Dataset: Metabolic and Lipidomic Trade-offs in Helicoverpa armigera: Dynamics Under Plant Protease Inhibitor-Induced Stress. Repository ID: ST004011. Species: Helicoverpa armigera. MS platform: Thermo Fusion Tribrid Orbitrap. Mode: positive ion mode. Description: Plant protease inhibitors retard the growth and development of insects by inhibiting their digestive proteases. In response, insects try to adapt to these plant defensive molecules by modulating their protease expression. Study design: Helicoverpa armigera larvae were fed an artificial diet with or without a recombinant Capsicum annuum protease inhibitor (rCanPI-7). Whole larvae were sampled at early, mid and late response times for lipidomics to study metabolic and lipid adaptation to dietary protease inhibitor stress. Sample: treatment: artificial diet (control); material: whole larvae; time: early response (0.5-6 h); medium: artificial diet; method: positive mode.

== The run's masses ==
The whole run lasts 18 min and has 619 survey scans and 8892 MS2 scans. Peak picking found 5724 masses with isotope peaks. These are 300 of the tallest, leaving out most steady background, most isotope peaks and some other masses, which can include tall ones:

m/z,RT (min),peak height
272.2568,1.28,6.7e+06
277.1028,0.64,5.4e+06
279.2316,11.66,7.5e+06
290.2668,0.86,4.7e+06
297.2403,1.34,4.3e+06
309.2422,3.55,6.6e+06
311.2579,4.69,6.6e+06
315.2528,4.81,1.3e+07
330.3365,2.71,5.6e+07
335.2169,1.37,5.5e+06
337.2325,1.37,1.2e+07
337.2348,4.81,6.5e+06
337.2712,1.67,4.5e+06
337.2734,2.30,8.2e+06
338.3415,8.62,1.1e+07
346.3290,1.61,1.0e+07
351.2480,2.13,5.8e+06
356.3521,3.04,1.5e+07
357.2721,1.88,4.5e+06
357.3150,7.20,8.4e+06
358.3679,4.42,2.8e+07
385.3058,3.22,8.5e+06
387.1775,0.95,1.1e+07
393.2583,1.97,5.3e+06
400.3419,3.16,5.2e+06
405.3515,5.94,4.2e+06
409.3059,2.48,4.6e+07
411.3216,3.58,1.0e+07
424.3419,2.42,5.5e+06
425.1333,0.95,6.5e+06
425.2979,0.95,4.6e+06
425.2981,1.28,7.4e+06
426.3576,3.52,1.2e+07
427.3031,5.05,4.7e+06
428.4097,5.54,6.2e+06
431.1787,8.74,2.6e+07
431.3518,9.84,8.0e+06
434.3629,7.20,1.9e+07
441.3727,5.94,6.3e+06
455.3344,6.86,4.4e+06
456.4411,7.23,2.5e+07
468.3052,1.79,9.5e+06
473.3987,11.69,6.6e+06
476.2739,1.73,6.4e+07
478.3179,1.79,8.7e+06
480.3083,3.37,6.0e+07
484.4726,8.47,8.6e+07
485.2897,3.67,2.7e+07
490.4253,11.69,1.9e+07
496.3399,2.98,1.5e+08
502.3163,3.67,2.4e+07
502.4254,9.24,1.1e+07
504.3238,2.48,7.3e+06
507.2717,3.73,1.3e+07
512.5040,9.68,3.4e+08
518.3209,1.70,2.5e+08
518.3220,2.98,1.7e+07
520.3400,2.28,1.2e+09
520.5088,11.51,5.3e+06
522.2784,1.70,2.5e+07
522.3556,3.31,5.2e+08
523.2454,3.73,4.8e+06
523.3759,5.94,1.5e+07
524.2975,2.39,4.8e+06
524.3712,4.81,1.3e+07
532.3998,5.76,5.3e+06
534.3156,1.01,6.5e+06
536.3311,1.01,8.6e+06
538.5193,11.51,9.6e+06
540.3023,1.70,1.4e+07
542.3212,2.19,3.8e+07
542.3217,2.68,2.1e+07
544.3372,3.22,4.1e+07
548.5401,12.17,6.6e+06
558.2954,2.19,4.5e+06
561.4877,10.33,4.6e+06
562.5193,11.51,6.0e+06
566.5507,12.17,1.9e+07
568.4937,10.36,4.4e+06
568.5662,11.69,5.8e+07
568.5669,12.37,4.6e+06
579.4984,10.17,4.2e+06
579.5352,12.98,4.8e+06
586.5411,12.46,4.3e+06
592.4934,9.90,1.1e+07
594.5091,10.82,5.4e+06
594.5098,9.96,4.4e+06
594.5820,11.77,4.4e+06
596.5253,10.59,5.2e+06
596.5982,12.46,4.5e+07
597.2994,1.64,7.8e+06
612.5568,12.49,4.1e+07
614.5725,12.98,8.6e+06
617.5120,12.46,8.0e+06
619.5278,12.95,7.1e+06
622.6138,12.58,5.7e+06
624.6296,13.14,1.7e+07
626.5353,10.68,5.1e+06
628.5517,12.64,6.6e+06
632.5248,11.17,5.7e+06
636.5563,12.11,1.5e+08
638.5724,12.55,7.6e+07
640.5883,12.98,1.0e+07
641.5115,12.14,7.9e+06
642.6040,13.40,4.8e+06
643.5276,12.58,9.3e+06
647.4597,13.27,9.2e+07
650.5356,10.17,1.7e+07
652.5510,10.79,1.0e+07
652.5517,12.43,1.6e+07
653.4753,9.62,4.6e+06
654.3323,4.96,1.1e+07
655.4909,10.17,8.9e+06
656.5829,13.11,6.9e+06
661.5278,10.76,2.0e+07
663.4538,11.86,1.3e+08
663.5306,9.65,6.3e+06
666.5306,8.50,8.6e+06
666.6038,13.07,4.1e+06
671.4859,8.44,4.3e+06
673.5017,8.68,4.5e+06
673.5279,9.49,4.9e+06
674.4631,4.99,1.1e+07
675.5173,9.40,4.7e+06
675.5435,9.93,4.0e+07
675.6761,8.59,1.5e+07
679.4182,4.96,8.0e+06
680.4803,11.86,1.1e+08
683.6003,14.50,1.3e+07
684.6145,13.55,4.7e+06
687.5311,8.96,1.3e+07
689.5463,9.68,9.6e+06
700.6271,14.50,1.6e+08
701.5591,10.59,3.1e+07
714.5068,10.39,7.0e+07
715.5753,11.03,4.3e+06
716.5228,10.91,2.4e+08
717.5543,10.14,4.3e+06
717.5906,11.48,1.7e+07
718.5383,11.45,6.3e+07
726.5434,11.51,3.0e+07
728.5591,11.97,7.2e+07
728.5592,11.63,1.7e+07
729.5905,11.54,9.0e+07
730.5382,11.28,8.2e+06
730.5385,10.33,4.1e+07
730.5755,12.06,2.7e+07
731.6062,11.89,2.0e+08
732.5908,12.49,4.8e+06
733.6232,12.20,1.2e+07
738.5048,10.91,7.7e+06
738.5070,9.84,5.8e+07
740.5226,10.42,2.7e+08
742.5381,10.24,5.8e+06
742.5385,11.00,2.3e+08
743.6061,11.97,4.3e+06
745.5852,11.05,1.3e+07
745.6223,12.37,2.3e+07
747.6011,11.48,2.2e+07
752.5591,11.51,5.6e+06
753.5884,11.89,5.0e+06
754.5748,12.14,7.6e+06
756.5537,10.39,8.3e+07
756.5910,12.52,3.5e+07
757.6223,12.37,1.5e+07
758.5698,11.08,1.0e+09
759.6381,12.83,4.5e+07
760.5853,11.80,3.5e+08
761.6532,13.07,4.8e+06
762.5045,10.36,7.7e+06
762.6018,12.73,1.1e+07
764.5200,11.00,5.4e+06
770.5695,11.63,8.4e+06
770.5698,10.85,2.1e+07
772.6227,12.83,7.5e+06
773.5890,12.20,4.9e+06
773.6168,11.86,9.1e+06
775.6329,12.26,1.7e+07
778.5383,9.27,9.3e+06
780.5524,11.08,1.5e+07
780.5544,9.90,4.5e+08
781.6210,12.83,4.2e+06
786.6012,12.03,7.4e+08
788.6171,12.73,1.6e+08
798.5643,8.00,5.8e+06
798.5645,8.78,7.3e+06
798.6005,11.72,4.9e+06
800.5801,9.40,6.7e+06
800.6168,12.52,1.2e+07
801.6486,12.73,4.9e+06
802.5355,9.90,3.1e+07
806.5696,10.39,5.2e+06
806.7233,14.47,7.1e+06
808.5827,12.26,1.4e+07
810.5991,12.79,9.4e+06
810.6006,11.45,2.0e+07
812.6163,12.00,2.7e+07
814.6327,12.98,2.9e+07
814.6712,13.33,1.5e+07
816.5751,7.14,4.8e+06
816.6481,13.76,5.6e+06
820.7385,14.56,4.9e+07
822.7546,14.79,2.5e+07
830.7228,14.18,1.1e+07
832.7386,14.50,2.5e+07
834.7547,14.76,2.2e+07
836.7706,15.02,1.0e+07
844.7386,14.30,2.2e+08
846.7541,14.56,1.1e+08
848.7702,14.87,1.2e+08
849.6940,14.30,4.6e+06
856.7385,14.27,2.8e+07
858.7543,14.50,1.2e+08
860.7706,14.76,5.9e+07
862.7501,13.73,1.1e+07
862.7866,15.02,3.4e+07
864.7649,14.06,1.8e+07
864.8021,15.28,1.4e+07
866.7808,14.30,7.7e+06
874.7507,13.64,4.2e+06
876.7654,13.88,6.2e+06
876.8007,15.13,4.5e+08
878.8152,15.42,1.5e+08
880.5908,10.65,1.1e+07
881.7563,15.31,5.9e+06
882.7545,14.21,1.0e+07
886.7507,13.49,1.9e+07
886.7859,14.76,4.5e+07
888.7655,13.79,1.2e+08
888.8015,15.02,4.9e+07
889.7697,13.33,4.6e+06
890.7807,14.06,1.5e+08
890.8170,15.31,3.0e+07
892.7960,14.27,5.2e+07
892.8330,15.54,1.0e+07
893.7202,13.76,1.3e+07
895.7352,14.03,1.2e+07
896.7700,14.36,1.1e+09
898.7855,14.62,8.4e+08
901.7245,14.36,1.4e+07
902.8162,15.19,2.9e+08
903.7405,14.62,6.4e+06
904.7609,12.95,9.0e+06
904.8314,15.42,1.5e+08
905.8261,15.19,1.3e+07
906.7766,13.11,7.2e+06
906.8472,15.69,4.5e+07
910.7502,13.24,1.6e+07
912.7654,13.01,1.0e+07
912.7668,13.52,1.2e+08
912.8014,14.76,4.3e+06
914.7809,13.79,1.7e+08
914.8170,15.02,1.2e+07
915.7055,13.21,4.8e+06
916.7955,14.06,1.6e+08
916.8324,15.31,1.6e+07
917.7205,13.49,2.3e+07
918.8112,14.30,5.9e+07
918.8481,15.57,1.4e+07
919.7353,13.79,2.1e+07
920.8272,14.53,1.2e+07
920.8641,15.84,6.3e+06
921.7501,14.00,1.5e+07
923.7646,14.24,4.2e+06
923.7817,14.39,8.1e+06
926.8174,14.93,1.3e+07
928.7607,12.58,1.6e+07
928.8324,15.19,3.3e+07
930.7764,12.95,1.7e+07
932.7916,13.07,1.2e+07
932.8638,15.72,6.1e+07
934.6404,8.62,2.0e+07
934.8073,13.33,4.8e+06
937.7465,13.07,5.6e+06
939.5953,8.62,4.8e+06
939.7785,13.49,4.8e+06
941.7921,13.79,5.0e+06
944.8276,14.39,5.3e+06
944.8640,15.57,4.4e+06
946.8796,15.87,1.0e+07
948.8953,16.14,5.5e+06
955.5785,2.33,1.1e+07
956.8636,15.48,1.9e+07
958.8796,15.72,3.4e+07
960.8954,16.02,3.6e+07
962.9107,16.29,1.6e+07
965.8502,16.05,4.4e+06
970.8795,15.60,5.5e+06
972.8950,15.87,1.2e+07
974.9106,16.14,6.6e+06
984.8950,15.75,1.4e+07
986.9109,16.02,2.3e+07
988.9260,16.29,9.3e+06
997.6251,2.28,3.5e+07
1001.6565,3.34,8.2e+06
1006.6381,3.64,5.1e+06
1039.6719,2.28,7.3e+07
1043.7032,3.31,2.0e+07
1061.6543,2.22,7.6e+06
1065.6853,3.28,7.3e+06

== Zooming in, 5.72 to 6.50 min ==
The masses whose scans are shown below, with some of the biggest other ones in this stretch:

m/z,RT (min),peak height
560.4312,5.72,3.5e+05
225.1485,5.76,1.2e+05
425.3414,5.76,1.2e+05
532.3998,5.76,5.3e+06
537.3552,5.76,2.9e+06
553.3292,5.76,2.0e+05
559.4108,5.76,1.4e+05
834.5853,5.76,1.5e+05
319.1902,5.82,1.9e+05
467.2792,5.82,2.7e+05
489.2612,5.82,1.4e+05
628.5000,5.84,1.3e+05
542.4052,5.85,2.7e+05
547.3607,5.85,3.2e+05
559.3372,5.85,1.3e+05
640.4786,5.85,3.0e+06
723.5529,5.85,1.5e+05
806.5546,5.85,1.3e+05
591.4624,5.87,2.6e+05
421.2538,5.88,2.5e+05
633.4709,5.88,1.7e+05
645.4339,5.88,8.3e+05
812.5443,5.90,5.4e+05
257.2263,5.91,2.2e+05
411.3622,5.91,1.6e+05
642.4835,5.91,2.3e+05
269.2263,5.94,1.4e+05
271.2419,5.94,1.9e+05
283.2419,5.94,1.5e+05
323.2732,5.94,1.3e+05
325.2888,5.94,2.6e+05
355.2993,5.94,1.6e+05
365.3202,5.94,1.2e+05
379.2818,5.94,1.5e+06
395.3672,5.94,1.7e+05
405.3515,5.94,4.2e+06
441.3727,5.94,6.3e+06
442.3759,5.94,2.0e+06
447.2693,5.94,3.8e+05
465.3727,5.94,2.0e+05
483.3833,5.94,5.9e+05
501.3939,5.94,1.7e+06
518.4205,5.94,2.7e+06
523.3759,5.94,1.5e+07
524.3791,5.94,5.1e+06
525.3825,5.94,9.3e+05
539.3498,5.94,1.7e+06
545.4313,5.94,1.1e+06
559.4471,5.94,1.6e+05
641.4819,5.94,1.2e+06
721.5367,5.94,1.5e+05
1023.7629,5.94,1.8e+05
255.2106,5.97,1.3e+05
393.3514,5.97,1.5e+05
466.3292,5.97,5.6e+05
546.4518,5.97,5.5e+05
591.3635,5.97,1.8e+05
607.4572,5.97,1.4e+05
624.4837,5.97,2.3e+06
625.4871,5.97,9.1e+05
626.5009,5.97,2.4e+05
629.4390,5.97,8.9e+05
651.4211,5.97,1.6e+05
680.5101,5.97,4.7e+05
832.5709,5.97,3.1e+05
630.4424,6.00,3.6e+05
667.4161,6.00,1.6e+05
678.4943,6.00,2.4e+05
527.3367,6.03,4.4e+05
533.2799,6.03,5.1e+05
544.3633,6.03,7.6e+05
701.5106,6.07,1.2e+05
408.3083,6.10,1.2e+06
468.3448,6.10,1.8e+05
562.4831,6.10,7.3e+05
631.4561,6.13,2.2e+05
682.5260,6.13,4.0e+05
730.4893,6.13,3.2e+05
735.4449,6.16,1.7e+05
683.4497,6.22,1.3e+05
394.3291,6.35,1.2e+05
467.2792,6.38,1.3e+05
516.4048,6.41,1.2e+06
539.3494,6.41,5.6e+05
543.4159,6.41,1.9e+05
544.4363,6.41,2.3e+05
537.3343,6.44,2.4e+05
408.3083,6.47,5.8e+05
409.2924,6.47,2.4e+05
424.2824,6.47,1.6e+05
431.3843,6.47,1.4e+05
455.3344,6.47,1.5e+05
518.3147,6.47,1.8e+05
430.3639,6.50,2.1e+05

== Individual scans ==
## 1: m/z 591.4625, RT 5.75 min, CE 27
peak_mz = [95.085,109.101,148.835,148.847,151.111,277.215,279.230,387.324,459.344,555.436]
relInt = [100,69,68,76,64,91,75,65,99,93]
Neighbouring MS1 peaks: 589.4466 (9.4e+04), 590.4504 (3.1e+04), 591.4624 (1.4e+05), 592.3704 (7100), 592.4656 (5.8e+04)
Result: Tentatively CCCCCC1OC1CC=CCCCCCCC(C(=O)O)C(CCCCCCC=CCC1OC1CCCCC)C(=O)O or a related isomer (C36H62O6, [M+H]+). Estimated probability 0.51.
Candidates, with the chance of each: CCCCCC1OC1CC=CCCCCCCC(C(=O)O)C(CCCCCCC=CCC1OC1CCCCC)C(=O)O as [M+H]+, p=0.10; 6,14,23,31-tetrahydroxyhexatriacontane-8,16,21,29-tetrone, CCCCCC(O)CC(=O)CCCCCC(O)CC(=O)CCCCC(=O)CC(O)CCCCCC(=O)CC(O)CCCCC as [M+H-2H2O]+, p=0.04; something else, p=0.86

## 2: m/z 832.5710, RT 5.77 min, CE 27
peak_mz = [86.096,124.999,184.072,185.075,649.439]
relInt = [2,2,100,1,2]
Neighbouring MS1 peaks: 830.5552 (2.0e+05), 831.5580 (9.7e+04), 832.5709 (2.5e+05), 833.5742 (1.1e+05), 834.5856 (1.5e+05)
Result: Tentative composition C44H83NO11P+. Estimated probability 0.72.

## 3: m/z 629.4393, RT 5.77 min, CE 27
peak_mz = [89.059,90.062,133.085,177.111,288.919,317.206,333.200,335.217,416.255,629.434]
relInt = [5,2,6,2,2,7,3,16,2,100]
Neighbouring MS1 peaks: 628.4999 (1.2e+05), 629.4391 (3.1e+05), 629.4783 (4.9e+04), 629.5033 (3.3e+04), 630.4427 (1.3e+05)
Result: C36H62NaO7+; most likely C36H62O7 as [M+Na]+. No structure assigned. A better scan would help confirm this. Estimated probability 0.72.

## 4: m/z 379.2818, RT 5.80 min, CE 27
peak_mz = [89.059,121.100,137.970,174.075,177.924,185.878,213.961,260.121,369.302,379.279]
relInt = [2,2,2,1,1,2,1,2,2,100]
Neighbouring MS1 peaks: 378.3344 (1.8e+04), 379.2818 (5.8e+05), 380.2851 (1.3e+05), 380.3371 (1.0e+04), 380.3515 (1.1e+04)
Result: Ion formula C21H40NaO4+; adduct and structure open. Another ion of the same compound would help confirm this.

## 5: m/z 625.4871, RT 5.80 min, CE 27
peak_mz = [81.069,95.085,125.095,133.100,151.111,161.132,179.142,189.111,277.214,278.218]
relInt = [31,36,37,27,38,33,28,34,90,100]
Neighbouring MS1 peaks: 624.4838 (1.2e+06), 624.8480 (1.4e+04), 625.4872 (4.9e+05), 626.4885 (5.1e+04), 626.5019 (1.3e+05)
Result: Low-mass fragments fit 161.132 C12H17+, 151.111 C10H15O+, 125.095 C8H13O+, 95.085 C7H11+, 81.069 C6H9+.

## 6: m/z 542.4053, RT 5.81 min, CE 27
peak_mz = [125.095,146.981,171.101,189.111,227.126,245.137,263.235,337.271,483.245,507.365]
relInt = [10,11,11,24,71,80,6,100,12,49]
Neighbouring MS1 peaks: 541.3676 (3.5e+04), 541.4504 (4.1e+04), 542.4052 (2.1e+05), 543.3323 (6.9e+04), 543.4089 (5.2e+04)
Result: Ion formula C30H56NO7+; adduct and structure open. Estimated probability 0.99. Likely class: Glycerolipids.

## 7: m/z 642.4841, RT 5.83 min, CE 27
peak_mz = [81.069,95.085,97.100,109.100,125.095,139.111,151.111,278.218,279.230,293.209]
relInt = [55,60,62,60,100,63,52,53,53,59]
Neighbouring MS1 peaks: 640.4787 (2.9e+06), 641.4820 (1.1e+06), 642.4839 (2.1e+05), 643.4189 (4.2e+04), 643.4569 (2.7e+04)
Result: Ranked ion formulas (unconfirmed): C38H64N3O5+ 0.50. Low-mass fragments fit 139.111 C9H15O+, 125.095 C8H13O+, 109.100 C8H13+, 97.100 C7H13+, 95.085 C7H11+.

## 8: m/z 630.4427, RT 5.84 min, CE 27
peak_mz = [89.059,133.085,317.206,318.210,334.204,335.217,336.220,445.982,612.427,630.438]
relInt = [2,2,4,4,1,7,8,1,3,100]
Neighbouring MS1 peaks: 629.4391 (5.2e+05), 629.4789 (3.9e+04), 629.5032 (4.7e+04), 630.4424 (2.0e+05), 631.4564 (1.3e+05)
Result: Tentative composition C36H62NaO7+. The selected precursor is its M+1 isotope peak.

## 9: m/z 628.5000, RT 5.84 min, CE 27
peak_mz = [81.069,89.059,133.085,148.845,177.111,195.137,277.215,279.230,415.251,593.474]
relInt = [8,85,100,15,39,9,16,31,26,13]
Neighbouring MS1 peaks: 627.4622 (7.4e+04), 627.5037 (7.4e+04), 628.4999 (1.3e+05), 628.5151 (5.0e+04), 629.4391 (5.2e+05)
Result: Tentative composition C32H70NO10+. Estimated probability 0.59.
Candidates for C32H66O10 [M+NH4]+, with the chance of each: CCCCCCCCCCCCCCOCCOCCOCCOCCOCCOCCOCCOCCOCCO, p=0.39; something else, p=0.61

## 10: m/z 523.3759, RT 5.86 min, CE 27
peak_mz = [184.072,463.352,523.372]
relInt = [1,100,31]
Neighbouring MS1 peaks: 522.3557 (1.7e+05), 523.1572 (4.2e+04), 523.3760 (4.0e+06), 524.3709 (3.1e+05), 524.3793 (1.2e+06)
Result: C32H52NaO4+; most likely C32H52O4 as [M+Na]+. No structure assigned. Estimated probability 0.94.

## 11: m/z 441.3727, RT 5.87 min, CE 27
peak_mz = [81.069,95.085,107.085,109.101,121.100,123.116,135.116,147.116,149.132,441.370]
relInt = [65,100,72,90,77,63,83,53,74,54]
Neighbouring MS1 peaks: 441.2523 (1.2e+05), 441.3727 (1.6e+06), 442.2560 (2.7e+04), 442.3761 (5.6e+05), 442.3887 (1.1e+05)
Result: Ion formula C30H49O2+; adduct and structure open. Estimated probability 1.00. Likely class: Prenol lipids.
Candidates for C30H48O2 [M+H]+, with the chance of each: allobetulone, CC1(C)CCC23CCC4(C)C(CCC5C6(C)CCC(=O)C(C)(C)C6CCC54C)C2C1OC3, p=0.08; Betulinaldehyde, C=C(C)C1CCC2(C=O)CCC3(C)C(CCC4C5(C)CCC(O)C(C)(C)C5CCC43C)C12, p=0.04; CC1(C)CCC23CCC4(C)C(CCC5C6(C)C(=O)CCC(C)(C)C6CCC54C)C2C1OC3, p=0.04; C=C(C=O)C1CCC2(C)CCC3(C)C(CCC4C5(C)CCC(O)C(C)(C)C5CCC43C)C12, p=0.03; something else, p=0.81

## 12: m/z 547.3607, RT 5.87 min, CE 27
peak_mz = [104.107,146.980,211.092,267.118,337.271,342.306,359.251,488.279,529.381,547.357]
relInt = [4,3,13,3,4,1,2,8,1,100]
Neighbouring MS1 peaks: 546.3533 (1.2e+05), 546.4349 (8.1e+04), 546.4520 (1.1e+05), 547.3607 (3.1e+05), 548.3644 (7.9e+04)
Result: Tentative composition C30H52NaO7+.

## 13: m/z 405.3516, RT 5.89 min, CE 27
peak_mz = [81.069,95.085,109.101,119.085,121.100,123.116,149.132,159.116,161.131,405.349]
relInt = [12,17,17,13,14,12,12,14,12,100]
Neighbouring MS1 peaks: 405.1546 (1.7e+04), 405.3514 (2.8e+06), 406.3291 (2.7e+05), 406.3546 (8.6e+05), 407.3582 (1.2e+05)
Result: Tentative composition C30H45+. Estimated probability 0.69.

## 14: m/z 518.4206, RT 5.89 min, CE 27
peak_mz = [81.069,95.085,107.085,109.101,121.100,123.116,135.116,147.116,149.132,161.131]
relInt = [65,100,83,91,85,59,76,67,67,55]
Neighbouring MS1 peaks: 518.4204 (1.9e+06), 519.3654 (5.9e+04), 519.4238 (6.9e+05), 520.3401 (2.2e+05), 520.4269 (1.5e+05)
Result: Comes out with scan 10, and together they fit one molecule, C32H52O4, as [M+Na]+ there and [M+NH4]+ here. The ion is then C32H56NO4+.

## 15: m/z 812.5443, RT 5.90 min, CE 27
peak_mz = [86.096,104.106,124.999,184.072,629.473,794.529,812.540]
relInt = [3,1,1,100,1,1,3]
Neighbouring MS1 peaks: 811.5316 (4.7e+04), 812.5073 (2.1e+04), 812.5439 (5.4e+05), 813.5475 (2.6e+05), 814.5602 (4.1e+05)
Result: Ion formula C44H79NO10P+; adduct and structure open. Estimated probability 0.97. Likely class: Glycerophospholipids.

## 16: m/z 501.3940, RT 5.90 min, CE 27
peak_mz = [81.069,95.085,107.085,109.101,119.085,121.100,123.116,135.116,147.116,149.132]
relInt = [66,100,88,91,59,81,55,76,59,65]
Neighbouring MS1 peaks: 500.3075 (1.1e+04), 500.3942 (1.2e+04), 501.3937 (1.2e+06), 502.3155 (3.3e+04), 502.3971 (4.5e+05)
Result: Appears at about the same time as scan 10, and the two masses fit one molecule, C32H52O4, as [M+Na]+ there and [M+H]+ here. The ion is then C32H53O4+.

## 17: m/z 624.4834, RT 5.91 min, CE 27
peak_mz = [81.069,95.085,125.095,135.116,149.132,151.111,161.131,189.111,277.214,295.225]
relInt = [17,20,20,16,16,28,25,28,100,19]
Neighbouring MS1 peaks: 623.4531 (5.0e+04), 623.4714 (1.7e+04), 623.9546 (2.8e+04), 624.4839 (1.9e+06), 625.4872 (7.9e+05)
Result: Comes out with scan 3, and the two masses fit one molecule, C36H62O7, as [M+Na]+ there and [M+NH4]+ here. The ion is then C36H66NO7+.

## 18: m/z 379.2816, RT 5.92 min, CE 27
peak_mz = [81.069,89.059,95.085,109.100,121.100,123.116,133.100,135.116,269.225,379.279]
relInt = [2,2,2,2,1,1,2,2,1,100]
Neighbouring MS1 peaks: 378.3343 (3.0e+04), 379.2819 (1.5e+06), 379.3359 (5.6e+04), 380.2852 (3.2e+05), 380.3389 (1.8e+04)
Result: Lipid MG 18:1 (C21H40O4, [M+Na]+); chains and positions are not fixed. Another ion of the same compound would help confirm this. Estimated probability 0.90.

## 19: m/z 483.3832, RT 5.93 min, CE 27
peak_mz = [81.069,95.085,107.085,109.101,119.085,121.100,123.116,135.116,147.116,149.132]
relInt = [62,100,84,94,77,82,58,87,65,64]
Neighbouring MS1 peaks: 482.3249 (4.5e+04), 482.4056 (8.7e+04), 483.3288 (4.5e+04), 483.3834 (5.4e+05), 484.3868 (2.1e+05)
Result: C32H51O3+; most likely C32H50O3 as [M+H]+. No structure assigned. Estimated probability 0.89.

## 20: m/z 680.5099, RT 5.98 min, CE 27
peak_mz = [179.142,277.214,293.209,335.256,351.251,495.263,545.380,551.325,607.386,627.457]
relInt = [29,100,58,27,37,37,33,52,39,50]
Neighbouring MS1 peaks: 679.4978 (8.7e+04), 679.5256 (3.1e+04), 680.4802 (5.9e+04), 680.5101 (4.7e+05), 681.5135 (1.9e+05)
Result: No confident match or formula.

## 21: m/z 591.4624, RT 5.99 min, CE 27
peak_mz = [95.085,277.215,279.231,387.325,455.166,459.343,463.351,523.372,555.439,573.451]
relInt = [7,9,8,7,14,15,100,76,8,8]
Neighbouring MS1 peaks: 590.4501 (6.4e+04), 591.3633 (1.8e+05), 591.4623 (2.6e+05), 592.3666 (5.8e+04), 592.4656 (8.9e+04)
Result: Tentative composition C36H63O6+. Another ion of the same compound would help confirm this. Some main peaks are unassigned, so the spectrum may be mixed.

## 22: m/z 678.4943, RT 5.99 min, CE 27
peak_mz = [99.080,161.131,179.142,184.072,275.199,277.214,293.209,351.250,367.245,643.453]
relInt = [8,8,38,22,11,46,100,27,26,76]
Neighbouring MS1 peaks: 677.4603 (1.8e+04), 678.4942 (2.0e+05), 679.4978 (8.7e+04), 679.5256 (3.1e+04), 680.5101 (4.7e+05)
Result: Level 4: C39H68NO8+.

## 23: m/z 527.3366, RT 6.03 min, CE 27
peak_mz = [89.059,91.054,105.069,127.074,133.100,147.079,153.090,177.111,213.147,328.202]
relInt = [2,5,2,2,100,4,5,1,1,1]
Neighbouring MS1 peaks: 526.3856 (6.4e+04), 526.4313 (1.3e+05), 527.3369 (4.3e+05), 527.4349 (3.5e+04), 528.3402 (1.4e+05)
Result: C32H47O6+; most likely C32H46O6 as [M+H]+. No structure assigned. Estimated probability 0.78.

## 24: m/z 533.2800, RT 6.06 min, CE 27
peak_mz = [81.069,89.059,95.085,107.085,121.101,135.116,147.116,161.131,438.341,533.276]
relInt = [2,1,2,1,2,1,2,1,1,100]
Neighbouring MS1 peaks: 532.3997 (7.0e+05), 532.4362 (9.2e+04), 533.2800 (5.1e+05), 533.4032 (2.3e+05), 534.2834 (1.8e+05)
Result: Low-mass fragments fit 161.131 C12H17+, 147.116 C11H15+, 121.101 C9H13+, 95.085 C7H11+, 81.069 C6H9+.

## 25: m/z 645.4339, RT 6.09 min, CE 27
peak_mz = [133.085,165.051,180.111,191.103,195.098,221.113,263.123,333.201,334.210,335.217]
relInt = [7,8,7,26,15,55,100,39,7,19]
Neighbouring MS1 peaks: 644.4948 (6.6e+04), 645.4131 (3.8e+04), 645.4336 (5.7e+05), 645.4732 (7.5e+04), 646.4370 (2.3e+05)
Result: Tentative composition C36H62NaO8+. Another ion of the same compound would help confirm this. Estimated probability 0.72.

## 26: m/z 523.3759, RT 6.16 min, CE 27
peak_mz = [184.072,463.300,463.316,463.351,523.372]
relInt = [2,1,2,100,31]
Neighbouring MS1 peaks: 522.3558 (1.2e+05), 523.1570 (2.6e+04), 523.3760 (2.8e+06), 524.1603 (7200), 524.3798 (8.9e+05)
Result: Tentative composition C32H52NaO4+. Estimated probability 0.73.

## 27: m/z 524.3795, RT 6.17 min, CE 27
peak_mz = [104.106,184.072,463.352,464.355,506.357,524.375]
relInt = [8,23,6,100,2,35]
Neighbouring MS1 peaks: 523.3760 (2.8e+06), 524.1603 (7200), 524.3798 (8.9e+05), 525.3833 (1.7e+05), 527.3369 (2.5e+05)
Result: Ion formula C32H52NaO4+; adduct and structure open. The selected precursor is its M+1 isotope peak.

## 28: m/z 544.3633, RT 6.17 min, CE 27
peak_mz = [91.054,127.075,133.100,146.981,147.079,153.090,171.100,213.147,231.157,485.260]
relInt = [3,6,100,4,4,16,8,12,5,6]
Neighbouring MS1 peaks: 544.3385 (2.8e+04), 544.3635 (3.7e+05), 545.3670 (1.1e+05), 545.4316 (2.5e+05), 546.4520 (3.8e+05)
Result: Appears at about the same time as scan 23, and the two masses fit one molecule, C32H46O6, as [M+H]+ there and [M+NH4]+ here. So this ion is probably C32H50NO6+.

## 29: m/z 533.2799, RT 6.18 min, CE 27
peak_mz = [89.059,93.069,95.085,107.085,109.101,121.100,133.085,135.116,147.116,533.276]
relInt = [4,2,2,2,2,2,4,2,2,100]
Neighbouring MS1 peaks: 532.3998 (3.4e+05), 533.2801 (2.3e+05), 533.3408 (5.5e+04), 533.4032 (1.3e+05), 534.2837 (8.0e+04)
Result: Ranked ion formulas (unconfirmed): C22H45O14+ 0.59. If right, neutral C22H44O14, [M+H]+. Low-mass fragments fit 147.116 C11H15+, 133.085 C6H13O3+, 121.100 C9H13+, 109.101 C8H13+, 89.059 C4H9O2+. The spectrum may be mixed.

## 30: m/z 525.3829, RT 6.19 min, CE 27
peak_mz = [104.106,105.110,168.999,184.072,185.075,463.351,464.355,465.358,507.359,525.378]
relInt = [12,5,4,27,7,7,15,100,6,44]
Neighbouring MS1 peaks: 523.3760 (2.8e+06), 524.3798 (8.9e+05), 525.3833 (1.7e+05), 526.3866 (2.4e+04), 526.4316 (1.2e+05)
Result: Tentative composition C32H52NaO4+. The selected precursor is its M+2 isotope peak.

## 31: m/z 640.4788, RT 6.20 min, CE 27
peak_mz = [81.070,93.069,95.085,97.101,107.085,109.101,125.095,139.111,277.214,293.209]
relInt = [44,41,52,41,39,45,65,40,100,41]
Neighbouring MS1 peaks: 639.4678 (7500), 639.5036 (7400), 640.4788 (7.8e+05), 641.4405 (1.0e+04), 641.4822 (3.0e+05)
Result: C36H66NO8+; most likely C36H62O8 as [M+NH4]+. No structure assigned. Estimated probability 0.73.

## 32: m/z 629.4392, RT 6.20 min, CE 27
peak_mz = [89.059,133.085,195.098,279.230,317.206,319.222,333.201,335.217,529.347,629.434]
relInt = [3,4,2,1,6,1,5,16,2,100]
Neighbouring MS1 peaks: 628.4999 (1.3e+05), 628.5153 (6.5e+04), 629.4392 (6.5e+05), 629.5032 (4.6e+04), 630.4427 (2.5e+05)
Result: C36H62NaO7+; most likely C36H62O7 as [M+Na]+. No structure assigned. Estimated probability 0.77.

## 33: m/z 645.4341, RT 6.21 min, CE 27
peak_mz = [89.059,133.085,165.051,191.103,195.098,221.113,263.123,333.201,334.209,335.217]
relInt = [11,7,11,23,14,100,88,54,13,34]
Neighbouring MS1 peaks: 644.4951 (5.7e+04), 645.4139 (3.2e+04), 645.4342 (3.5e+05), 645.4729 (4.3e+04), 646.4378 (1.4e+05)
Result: Comes out with scan 31, and together they fit one molecule, C36H62O8, as [M+NH4]+ there and [M+Na]+ here. So this ion is probably C36H62NaO8+.

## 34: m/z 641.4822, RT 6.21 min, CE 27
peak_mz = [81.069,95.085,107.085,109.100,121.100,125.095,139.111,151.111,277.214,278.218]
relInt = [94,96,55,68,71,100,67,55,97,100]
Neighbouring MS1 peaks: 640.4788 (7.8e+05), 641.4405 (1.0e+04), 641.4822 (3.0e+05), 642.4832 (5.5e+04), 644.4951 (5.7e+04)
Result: Tentative composition C33H69O11+. Another ion of the same compound would help confirm this. Estimated probability 0.54.

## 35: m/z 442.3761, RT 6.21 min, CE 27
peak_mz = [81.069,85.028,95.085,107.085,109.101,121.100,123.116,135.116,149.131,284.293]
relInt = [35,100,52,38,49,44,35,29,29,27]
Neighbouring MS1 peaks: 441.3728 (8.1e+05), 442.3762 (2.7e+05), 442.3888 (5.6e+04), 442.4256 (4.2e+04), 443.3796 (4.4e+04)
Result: Ion formula C30H49O2+; adduct and structure open. Estimated probability 0.98. Likely class: Prenol lipids. The selected precursor is its M+1 isotope peak.

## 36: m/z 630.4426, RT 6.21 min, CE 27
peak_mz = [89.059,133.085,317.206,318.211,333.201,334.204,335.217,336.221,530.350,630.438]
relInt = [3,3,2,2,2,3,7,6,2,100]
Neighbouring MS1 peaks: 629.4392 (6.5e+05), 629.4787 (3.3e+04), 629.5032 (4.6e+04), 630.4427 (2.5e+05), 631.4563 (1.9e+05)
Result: Tentative composition C36H62NaO7+. The selected precursor is its M+1 isotope peak.

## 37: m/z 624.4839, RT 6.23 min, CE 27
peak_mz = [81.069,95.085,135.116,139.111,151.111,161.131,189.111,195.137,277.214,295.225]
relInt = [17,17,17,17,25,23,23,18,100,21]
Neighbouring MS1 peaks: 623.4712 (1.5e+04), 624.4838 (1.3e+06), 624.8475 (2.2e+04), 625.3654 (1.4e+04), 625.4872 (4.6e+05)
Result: This mass peaks at the same time as that of scan 3, and together they fit one molecule, C36H62O7, as [M+Na]+ there and [M+NH4]+ here. The ion is then C36H66NO7+.

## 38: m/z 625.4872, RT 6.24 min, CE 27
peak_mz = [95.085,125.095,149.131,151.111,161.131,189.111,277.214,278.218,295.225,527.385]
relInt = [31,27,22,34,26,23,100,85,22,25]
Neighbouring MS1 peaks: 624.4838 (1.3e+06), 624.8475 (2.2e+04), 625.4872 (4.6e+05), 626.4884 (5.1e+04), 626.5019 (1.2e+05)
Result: Low-mass fragments fit 161.131 C12H17+, 151.111 C10H15O+, 149.131 C11H17+, 125.095 C8H13O+, 95.085 C7H11+.

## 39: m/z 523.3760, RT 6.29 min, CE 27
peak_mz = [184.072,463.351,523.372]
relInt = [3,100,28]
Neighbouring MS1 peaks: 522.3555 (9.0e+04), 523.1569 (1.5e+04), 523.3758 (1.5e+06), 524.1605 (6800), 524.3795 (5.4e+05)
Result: C32H52NaO4+; most likely C32H52O4 as [M+Na]+. No structure assigned. Estimated probability 0.94.

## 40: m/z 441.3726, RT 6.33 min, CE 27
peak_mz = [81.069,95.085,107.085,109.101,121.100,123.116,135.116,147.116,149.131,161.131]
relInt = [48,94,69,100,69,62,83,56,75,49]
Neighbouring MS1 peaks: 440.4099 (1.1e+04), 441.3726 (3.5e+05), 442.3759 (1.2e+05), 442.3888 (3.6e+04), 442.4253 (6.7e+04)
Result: Ion formula C30H49O2+; adduct and structure open. Estimated probability 1.00. Likely class: Prenol lipids.

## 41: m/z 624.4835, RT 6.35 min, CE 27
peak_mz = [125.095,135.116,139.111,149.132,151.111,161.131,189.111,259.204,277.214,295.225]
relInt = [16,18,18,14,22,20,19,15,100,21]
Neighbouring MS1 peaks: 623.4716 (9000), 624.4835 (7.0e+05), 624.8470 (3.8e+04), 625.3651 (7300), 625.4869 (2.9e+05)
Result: This mass peaks at the same time as that of scan 3, and together they fit one molecule, C36H62O7, as [M+Na]+ there and [M+NH4]+ here. So this ion is probably C36H66NO7+.

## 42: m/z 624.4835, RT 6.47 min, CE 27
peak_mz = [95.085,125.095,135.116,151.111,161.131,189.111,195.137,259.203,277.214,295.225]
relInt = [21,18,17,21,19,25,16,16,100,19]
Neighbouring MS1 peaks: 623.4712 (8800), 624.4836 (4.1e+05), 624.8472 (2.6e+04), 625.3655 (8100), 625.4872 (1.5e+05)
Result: This mass peaks at the same time as that of scan 3, and together they fit one molecule, C36H62O7, as [M+Na]+ there and [M+NH4]+ here. The ion is then C36H66NO7+.

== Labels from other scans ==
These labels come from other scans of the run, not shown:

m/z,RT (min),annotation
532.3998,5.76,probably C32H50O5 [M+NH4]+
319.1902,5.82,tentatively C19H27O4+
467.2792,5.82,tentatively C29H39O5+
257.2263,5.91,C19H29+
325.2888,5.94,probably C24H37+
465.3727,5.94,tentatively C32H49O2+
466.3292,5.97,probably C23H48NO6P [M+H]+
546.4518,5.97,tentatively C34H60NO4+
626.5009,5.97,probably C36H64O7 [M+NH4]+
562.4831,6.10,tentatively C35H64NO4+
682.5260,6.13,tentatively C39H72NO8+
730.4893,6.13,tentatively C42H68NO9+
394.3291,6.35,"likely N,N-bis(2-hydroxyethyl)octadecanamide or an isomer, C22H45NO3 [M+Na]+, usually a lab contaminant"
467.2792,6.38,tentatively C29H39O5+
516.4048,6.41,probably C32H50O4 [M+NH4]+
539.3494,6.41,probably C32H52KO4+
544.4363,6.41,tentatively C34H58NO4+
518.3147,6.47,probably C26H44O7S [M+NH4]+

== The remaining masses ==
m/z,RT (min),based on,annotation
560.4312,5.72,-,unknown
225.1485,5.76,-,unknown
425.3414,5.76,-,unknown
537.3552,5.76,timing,probably [M+Na]+ of the molecule that gives 532.3998 (C32H50O5)
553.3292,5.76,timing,probably [M+K]+ of the molecule that gives 532.3998 (C32H50O5)
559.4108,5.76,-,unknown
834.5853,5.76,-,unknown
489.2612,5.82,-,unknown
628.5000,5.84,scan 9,tentatively C32H70NO10+
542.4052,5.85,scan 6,C30H56NO7+
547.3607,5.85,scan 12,tentatively C30H52NaO7+
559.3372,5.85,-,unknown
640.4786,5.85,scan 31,probably C36H62O8 [M+NH4]+
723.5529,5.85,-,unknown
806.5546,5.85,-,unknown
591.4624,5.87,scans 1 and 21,"tentatively CCCCCC1OC1CC=CCCCCCCC(C(=O)O)C(CCCCCCC=CCC1OC1CCCCC)C(=O)O or an isomer, C36H62O6 [M+H]+"
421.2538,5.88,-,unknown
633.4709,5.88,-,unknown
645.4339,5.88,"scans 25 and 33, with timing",probably [M+Na]+ of the molecule that gives 640.4786 (C36H62O8)
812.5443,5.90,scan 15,C44H79NO10P+
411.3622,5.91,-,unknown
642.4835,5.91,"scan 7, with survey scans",probably an isotope peak of 640.4786
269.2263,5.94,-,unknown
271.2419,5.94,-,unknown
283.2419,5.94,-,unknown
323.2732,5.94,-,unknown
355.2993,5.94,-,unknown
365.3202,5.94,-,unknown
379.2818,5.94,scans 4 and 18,"likely MG 18:1, C21H40O4 [M+Na]+"
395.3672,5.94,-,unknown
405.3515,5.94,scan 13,tentatively C30H45+
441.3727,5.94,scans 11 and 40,C30H49O2+
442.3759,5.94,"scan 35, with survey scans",probably an isotope peak of 441.3727
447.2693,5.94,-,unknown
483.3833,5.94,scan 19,probably C32H50O3 [M+H]+
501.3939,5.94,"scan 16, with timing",probably [M+H]+ of the molecule that gives 523.3759 (C32H52O4)
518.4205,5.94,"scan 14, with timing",probably [M+NH4]+ of the molecule that gives 523.3759 (C32H52O4)
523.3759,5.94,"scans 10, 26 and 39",probably C32H52O4 [M+Na]+
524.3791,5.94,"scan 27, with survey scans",probably an isotope peak of 523.3759
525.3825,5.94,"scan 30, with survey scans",probably an isotope peak of 523.3759
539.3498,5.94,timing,probably [M+K]+ of the molecule that gives 523.3759 (C32H52O4)
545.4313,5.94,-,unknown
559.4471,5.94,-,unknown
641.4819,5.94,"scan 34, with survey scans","probably an isotope peak of 640.4786, and not the ion that its scan alone suggests"
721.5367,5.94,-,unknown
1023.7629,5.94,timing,probably [2M+Na]+ of the molecule that gives 523.3759 (C32H52O4)
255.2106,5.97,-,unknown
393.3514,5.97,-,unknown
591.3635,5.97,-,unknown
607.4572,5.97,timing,probably [M+H]+ of the molecule that gives 624.4837 (tentatively C36H62O7)
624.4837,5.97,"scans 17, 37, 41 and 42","tentatively C36H66NO7+, which with 607.4572, 629.4390 and 651.4211 fits [M+NH4]+ of C36H62O7"
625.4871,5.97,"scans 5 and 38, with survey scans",probably an isotope peak of 624.4837
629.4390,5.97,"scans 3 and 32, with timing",probably [M+Na]+ of the molecule that gives 624.4837 (tentatively C36H62O7)
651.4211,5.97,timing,probably [M+2Na-H]+ of the molecule that gives 624.4837 (tentatively C36H62O7)
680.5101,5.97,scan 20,unknown
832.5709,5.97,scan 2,tentatively C44H83NO11P+
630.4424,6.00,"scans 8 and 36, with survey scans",probably an isotope peak of 629.4390
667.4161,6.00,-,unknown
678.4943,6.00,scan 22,C39H68NO8+
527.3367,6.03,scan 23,probably C32H46O6 [M+H]+
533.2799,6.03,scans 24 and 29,unknown
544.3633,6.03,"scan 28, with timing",probably [M+NH4]+ of the molecule that gives 527.3367 (C32H46O6)
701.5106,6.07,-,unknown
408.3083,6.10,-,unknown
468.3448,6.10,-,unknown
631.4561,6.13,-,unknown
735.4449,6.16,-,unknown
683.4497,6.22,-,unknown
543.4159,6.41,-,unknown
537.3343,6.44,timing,probably [M+K]+ of the molecule that gives 516.4048 (C32H50O4)
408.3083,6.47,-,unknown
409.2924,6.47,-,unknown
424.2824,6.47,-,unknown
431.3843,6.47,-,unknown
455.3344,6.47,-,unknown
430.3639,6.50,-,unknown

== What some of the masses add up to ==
- At 5.76 min, 3 masses probably come from one molecule, C32H50O5: 532.3998 [M+NH4]+, 537.3552 [M+Na]+ and 553.3292 [M+K]+.
- At 5.85 min, 2 masses probably come from one molecule, C36H62O8: 640.4786 [M+NH4]+ and 645.4339 [M+Na]+.
- At 5.94 min, 5 masses probably come from one molecule, C32H52O4: 523.3759 [M+Na]+, 501.3939 [M+H]+, 518.4205 [M+NH4]+, 539.3498 [M+K]+ and 1023.7629 [2M+Na]+.
- At 5.97 min, 4 masses probably come from one molecule, C36H62O7: 624.4837 [M+NH4]+, 607.4572 [M+H]+, 629.4390 [M+Na]+ and 651.4211 [M+2Na-H]+.
- At 6.03 min, 2 masses probably come from one molecule, C32H46O6: 527.3367 [M+H]+ and 544.3633 [M+NH4]+.
- At 6.41 min, 2 masses probably come from one molecule, C32H50O4: 516.4048 [M+NH4]+ and 537.3343 [M+K]+.